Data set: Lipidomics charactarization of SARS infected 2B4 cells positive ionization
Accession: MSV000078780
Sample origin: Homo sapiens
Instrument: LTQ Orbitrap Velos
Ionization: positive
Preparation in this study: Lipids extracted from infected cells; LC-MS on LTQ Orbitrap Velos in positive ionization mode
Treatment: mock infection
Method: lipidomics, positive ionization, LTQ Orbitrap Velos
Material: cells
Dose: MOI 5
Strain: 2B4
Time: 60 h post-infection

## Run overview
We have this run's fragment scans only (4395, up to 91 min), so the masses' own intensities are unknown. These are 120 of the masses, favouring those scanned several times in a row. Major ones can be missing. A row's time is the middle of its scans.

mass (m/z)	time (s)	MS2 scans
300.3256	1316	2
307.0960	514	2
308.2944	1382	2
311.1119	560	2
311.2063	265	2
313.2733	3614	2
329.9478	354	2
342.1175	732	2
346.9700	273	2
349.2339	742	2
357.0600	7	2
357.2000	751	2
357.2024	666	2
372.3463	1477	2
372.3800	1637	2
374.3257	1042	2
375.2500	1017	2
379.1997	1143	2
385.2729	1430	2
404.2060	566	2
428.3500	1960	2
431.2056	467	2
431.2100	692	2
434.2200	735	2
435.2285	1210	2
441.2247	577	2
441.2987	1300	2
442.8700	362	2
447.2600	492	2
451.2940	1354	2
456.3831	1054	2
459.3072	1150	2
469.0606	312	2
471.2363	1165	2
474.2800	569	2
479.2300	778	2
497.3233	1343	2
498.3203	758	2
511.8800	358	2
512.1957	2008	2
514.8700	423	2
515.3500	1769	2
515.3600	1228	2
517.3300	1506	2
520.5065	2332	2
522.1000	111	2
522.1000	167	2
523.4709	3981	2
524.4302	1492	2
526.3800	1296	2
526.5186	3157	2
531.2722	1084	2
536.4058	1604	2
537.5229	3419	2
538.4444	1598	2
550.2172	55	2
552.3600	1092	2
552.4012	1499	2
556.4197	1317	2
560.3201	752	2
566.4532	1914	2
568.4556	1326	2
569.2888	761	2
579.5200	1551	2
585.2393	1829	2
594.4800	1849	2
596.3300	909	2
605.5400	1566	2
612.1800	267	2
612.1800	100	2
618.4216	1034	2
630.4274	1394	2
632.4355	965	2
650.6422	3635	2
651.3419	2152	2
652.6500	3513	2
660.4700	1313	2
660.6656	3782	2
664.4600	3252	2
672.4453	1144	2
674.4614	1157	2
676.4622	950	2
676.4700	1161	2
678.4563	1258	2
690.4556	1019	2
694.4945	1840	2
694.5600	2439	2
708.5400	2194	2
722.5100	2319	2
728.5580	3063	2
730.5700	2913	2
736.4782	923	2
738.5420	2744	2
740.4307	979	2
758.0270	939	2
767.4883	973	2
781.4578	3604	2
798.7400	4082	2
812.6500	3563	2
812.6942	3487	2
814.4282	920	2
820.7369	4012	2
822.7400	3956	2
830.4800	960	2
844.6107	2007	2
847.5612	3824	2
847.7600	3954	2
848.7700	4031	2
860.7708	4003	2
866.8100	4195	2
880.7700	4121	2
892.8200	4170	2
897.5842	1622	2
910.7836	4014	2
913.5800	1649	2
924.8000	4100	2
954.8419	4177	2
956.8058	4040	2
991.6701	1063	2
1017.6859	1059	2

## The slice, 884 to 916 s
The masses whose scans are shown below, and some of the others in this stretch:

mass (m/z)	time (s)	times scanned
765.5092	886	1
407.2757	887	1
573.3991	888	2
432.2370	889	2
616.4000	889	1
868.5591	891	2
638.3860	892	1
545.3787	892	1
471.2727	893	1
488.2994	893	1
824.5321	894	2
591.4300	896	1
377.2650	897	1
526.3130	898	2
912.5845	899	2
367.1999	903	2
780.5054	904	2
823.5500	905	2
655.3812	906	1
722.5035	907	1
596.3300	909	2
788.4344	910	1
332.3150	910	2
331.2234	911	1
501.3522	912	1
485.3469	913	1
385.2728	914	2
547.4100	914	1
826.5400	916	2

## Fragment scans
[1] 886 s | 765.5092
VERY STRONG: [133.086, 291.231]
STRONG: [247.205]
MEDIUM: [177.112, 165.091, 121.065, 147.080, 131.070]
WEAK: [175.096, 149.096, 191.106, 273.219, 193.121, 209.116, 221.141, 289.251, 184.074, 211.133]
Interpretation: Ion formula probably C38H73N2O13+. (p = 0.56).
Peaks:
291.231 C19H31O2+
289.251 C20H33O+
247.205 C17H27O+
209.116 C12H17O3+
191.106 C12H15O2+
177.112 C8H17O4+
175.096 C8H15O4+
165.091 C10H13O2+
149.096 C10H13O+
147.080 C10H11O+
133.086 C6H13O3+
131.070 C6H11O3+
121.065 C8H9O+

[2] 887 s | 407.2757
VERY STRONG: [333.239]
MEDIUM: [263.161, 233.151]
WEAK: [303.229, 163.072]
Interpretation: No confident match or formula.

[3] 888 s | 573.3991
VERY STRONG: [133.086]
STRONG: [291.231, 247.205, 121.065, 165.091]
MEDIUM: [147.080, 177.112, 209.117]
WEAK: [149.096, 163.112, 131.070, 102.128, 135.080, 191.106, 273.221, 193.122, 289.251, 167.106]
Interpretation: [M+H]+ of C31H56O9; best candidate, uncertain: CCCCCCCCCc1ccc(OCCOCCOCCOCCOCCOCCOCCOCCO)cc1. (p = 0.54). Class: Phenol ethers.
Peaks:
291.231 C19H31O2+
247.205 C17H27O+
209.117 C12H17O3+
165.091 C10H13O2+
163.112 C11H15O+
149.096 C10H13O+
147.080 C10H11O+
131.070 C6H11O3+
121.065 C8H9O+
Structure candidates for C31H56O9 [M+H]+, most likely first:
CCCCCCCCCc1ccc(OCCOCCOCCOCCOCCOCCOCCOCCO)cc1 0.54
CCCCCCC(C)(C)c1ccc(OCCOCCOCCOCCOCCOCCOCCOCCO)cc1 0.03
CCC(C)CCC(CC)c1ccc(OCCOCCOCCOCCOCCOCCOCCOCCO)cc1 0.03
other 0.40

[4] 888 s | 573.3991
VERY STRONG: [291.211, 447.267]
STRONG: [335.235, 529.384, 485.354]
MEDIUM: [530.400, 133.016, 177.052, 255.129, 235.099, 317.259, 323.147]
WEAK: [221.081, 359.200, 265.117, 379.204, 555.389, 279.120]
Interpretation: Ion formula probably C31H57O9+. A better scan would help confirm this. Some main peaks are unassigned, so the spectrum may be mixed.

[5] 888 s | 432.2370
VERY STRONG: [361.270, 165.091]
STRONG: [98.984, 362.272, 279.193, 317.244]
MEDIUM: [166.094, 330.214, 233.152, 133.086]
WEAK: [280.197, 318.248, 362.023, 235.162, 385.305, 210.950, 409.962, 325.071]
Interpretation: Ion formula probably C24H34NO6+. A better scan would help confirm this. Some main peaks are unassigned, so the spectrum may be mixed.

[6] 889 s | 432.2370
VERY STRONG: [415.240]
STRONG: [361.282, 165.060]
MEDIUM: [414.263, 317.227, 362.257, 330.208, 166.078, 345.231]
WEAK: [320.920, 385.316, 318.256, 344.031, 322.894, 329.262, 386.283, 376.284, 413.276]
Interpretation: Ion formula probably C24H34NO6+. A better scan would help confirm this. Some main peaks are unassigned, so the spectrum may be mixed.

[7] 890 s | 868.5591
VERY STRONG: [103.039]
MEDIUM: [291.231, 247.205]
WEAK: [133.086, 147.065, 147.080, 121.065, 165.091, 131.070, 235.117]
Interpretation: [M+NH4]+ of C43H78O16, probably CCCCCCCCCc1ccc(OCCOCCOCCOCCOCCOCCOCCOCCOCCOCCOCCOCCOCCOCC(=O)O)cc1. (p = 0.75).
Peaks:
291.231 C19H31O2+
247.205 C17H27O+
147.080 C10H11O+
147.065 C6H11O4+
133.086 C6H13O3+
121.065 C8H9O+
103.039 C4H7O3+
Structure candidates for C43H78O16 [M+NH4]+, most likely first:
CCCCCCCCCc1ccc(OCCOCCOCCOCCOCCOCCOCCOCCOCCOCCOCCOCCOCCOCC(=O)O)cc1 0.75
CCC(C)CCC(CC)c1ccc(OCCOCCOCCOCCOCCOCCOCCOCCOCCOCCOCCOCCOCCOCC(=O)O)cc1 0.05
other 0.20

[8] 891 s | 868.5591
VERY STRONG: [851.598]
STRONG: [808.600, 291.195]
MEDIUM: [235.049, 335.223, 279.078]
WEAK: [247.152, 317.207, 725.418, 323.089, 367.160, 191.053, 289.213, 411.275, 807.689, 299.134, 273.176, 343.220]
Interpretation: The ion is C43H82NO16+. A better scan would help confirm this. Some main peaks are unassigned, so the spectrum may be mixed.

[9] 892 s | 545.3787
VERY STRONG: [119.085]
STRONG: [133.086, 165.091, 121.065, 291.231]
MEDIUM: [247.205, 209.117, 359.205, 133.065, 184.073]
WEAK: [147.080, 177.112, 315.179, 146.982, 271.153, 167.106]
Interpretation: Likely formula C28H49NO8 ([M+NH4]+, ion C28H53N2O8+). (p = 0.89).
Peaks:
359.205 C18H31O7+
315.179 C16H27O6+
291.231 C19H31O2+
247.205 C17H27O+
209.117 C12H17O3+
165.091 C10H13O2+
147.080 C10H11O+
133.065 C9H9O+
121.065 C8H9O+
119.085 C9H11+
Structure candidates for C28H49NO8 [M+NH4]+, most likely first:
CCCCCCCCCc1ccc(OCCOCCOCCOCCOCCOCCOC(N)=O)cc1 (in silico) 0.16
other 0.84

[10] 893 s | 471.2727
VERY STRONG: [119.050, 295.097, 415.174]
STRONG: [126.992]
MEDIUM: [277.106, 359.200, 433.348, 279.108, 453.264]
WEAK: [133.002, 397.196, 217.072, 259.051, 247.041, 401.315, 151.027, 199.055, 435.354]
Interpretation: Ion formula probably C28H39O6+. Some main peaks are unassigned, so the spectrum may be mixed.

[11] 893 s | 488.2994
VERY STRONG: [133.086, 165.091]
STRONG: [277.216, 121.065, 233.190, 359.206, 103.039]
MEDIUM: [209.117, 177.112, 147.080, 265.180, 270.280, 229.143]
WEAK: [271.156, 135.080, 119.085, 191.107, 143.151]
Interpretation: Ion formula probably C28H42NO6+. This ion alone may not settle the call. (p = 0.77).
Peaks:
277.216 C18H29O2+
270.280 C17H36NO+
265.180 C16H25O3+
233.190 C16H25O+
229.143 C12H21O4+
209.117 C12H17O3+
191.107 C12H15O2+
165.091 C10H13O2+
147.080 C10H11O+
135.080 C9H11O+
121.065 C8H9O+
119.085 C9H11+
103.039 C4H7O3+

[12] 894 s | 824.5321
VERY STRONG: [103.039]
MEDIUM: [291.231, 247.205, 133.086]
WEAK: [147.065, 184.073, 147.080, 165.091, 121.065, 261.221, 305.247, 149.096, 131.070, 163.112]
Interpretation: [M+NH4]+ of C41H74O15; best candidate, uncertain: CCCCCCCCCc1ccc(OCCOCCOCCOCCOCCOCCOCCOCCOCCOCCOCCOCCOCC(=O)O)cc1. (p = 0.67).
Peaks:
291.231 C19H31O2+
247.205 C17H27O+
165.091 C10H13O2+
147.080 C10H11O+
147.065 C6H11O4+
133.086 C6H13O3+
121.065 C8H9O+
103.039 C4H7O3+
Structure candidates for C41H74O15 [M+NH4]+, most likely first:
CCCCCCCCCc1ccc(OCCOCCOCCOCCOCCOCCOCCOCCOCCOCCOCCOCCOCC(=O)O)cc1 0.67
CCC(C)CCC(CC)c1ccc(OCCOCCOCCOCCOCCOCCOCCOCCOCCOCCOCCOCCOCC(=O)O)cc1 0.07
other 0.26

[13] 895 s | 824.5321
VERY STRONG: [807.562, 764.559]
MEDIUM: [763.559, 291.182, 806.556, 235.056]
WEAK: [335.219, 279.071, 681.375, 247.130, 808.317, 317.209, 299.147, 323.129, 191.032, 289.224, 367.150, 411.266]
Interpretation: The ion is C41H78NO15+. A better scan would help confirm this. Some main peaks are unassigned, so the spectrum may be mixed.

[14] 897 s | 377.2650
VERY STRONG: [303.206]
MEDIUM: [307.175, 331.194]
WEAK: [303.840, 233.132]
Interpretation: Ion formula probably C21H38NaO4+. A better scan would help confirm this.

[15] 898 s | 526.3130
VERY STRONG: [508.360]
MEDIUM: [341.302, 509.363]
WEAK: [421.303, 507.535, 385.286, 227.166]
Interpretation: Ion formula probably C24H49NO9P+. Some main peaks are unassigned, so the spectrum may be mixed.

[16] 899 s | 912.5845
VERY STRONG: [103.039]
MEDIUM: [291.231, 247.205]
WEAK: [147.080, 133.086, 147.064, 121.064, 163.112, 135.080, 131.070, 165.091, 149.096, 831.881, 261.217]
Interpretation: Likely formula C45H82O17 ([M+NH4]+, ion C45H86NO17+). (p = 0.81).
Peaks:
291.231 C19H31O2+
247.205 C17H27O+
147.080 C10H11O+
147.064 C6H11O4+
133.086 C6H13O3+
121.064 C8H9O+
103.039 C4H7O3+
Structure candidates for C45H82O17 [M+NH4]+, most likely first:
CCCCCCCCCc1ccc(OCCOCCOCCOCCOCCOCCOCCOCCOCCOCCOCCOCCOCCOCCOCC(=O)O)cc1 (in silico) 0.19
CCC(C)CCC(CC)c1ccc(OCCOCCOCCOCCOCCOCCOCCOCCOCCOCCOCCOCCOCCOCCOCC(=O)O)cc1 0.05
other 0.76

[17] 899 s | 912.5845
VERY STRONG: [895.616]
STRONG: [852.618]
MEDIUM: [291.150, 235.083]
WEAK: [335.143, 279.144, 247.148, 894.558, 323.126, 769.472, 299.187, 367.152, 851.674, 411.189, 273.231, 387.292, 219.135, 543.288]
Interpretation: Ion formula probably C45H86NO17+. A better scan would help confirm this. Some main peaks are unassigned, so the spectrum may be mixed.

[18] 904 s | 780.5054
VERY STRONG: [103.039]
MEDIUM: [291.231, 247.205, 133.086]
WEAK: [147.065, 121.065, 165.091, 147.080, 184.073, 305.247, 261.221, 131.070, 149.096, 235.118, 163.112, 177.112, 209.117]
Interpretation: Low-mass fragments fit 121.065 C8H9O+, 103.039 C4H7O3+.

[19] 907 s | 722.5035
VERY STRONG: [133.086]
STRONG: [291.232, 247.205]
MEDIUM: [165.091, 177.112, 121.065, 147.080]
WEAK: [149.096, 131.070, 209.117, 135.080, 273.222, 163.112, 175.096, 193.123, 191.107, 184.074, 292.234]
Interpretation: Tentatively CCCCCCCCCc1ccc(OCCOCCOCCOCCOCCOCCOCCOCCOCCOCCOCCO)cc1 or a related isomer (C37H68O12, [M+NH4]+). (p = 0.53).
Peaks:
291.232 C19H31O2+
273.222 C19H29O+
247.205 C17H27O+
209.117 C12H17O3+
193.123 C12H17O2+
191.107 C12H15O2+
177.112 C8H17O4+
175.096 C8H15O4+
165.091 C10H13O2+
163.112 C11H15O+
149.096 C10H13O+
147.080 C10H11O+
135.080 C9H11O+
133.086 C6H13O3+
131.070 C6H11O3+
121.065 C8H9O+
Structure candidates for C37H68O12 [M+NH4]+, most likely first:
CCCCCCCCCc1ccc(OCCOCCOCCOCCOCCOCCOCCOCCOCCOCCOCCO)cc1 0.39
CCCCCCC(C)(C)c1ccc(OCCOCCOCCOCCOCCOCCOCCOCCOCCOCCOCCO)cc1 0.05
CCC(C)CCC(CC)c1ccc(OCCOCCOCCOCCOCCOCCOCCOCCOCCOCCOCCO)cc1 0.05
CCCCCC(C)(CC)c1ccc(OCCOCCOCCOCCOCCOCCOCCOCCOCCOCCOCCO)cc1 0.04
other 0.47

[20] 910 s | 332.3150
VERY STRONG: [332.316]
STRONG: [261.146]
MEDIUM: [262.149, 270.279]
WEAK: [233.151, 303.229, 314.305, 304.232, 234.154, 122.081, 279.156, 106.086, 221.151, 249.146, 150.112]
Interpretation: The ion is C19H42NO3+. A better scan would help confirm this.

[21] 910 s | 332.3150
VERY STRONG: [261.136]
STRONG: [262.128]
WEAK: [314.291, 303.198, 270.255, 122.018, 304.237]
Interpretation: The ion is C19H42NO3+. A better scan would help confirm this. Some main peaks are unassigned, so the spectrum may be mixed.

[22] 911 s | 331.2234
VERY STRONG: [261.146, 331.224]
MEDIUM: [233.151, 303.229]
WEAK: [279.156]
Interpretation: Neutral losses: CO to 303.229. Candidate ion formulas, none certain: C19H32NaO3+ 0.41.

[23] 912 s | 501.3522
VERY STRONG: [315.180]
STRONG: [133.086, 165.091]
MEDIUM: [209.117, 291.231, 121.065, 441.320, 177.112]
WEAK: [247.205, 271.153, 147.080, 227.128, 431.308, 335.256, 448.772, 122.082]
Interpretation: Low-mass fragments fit 121.065 C8H9O+. Candidate ion formulas, none certain: C26H49N2O7+ 0.40.

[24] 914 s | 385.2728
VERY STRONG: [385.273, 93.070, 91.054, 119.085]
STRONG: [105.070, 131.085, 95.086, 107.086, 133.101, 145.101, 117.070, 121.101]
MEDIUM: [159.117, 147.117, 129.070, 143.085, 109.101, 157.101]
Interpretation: The ion is C25H37O3+. (p = 1.00).
Peaks:
385.273 precursor
159.117 C12H15+
157.101 C12H13+
147.117 C11H15+
145.101 C11H13+
143.085 C11H11+
133.101 C10H13+
131.085 C10H11+
129.070 C10H9+
121.101 C9H13+
119.085 C9H11+
117.070 C9H9+
109.101 C8H13+
107.086 C8H11+
105.070 C8H9+
95.086 C7H11+
93.070 C7H9+
91.054 C7H7+

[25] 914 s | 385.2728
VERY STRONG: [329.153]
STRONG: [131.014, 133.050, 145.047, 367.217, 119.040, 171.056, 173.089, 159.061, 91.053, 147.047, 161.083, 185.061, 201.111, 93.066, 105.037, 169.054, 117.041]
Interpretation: Ion formula probably C25H37O3+. A better scan would help confirm this. Some main peaks are unassigned, so the spectrum may be mixed.

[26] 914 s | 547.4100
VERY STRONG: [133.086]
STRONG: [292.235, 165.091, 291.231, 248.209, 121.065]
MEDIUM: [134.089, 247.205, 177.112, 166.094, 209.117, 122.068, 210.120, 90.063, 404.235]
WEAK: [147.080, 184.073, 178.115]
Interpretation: Low-mass fragments fit 121.065 C8H9O+. Candidate ion formulas, none certain: C32H55N2O5+ 0.24.

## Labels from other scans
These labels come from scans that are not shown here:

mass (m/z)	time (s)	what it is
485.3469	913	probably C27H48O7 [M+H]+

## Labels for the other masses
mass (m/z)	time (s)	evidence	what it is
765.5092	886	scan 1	tentatively C38H73N2O13+
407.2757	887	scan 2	unknown
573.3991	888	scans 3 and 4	tentatively CCCCCCCCCc1ccc(OCCOCCOCCOCCOCCOCCOCCOCCO)cc1, C31H56O9 [M+H]+, usually a lab contaminant
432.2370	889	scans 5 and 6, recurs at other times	tentatively C24H34NO6+ (the spectrum may be mixed) (perhaps background, or a peak's tail)
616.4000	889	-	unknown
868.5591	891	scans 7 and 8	likely CCCCCCCCCc1ccc(OCCOCCOCCOCCOCCOCCOCCOCCOCCOCCOCCOCCOCCOCC(=O)O)cc1, C43H78O16 [M+NH4]+, usually a lab contaminant
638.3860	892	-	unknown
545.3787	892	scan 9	probably C28H49NO8 [M+NH4]+
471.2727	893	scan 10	tentatively C28H39O6+ (the spectrum may be mixed)
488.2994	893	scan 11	tentatively C28H42NO6+
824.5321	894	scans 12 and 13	tentatively CCCCCCCCCc1ccc(OCCOCCOCCOCCOCCOCCOCCOCCOCCOCCOCCOCCOCC(=O)O)cc1, C41H74O15 [M+NH4]+, usually a lab contaminant
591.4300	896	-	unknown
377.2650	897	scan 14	tentatively C21H38NaO4+
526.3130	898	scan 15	tentatively C24H49NO9P+ (the spectrum may be mixed)
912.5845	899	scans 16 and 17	probably C45H82O17 [M+NH4]+, in a PEG-type series, so probably a contaminant
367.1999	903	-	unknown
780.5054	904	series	probably an ethoxylated polymer, one of a series with steps of C2H4O
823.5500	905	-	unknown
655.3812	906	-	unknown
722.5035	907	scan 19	tentatively CCCCCCCCCc1ccc(OCCOCCOCCOCCOCCOCCOCCOCCOCCOCCOCCO)cc1 or an isomer, C37H68O12 [M+NH4]+, usually a lab contaminant
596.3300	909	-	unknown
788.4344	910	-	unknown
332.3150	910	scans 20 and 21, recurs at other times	probably C19H42NO3+ (perhaps background, or a peak's tail)
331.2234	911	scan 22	unknown
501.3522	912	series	probably an ethoxylated polymer, one of a series with steps of C2H4O
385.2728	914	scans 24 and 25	C25H37O3+
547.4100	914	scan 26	unknown
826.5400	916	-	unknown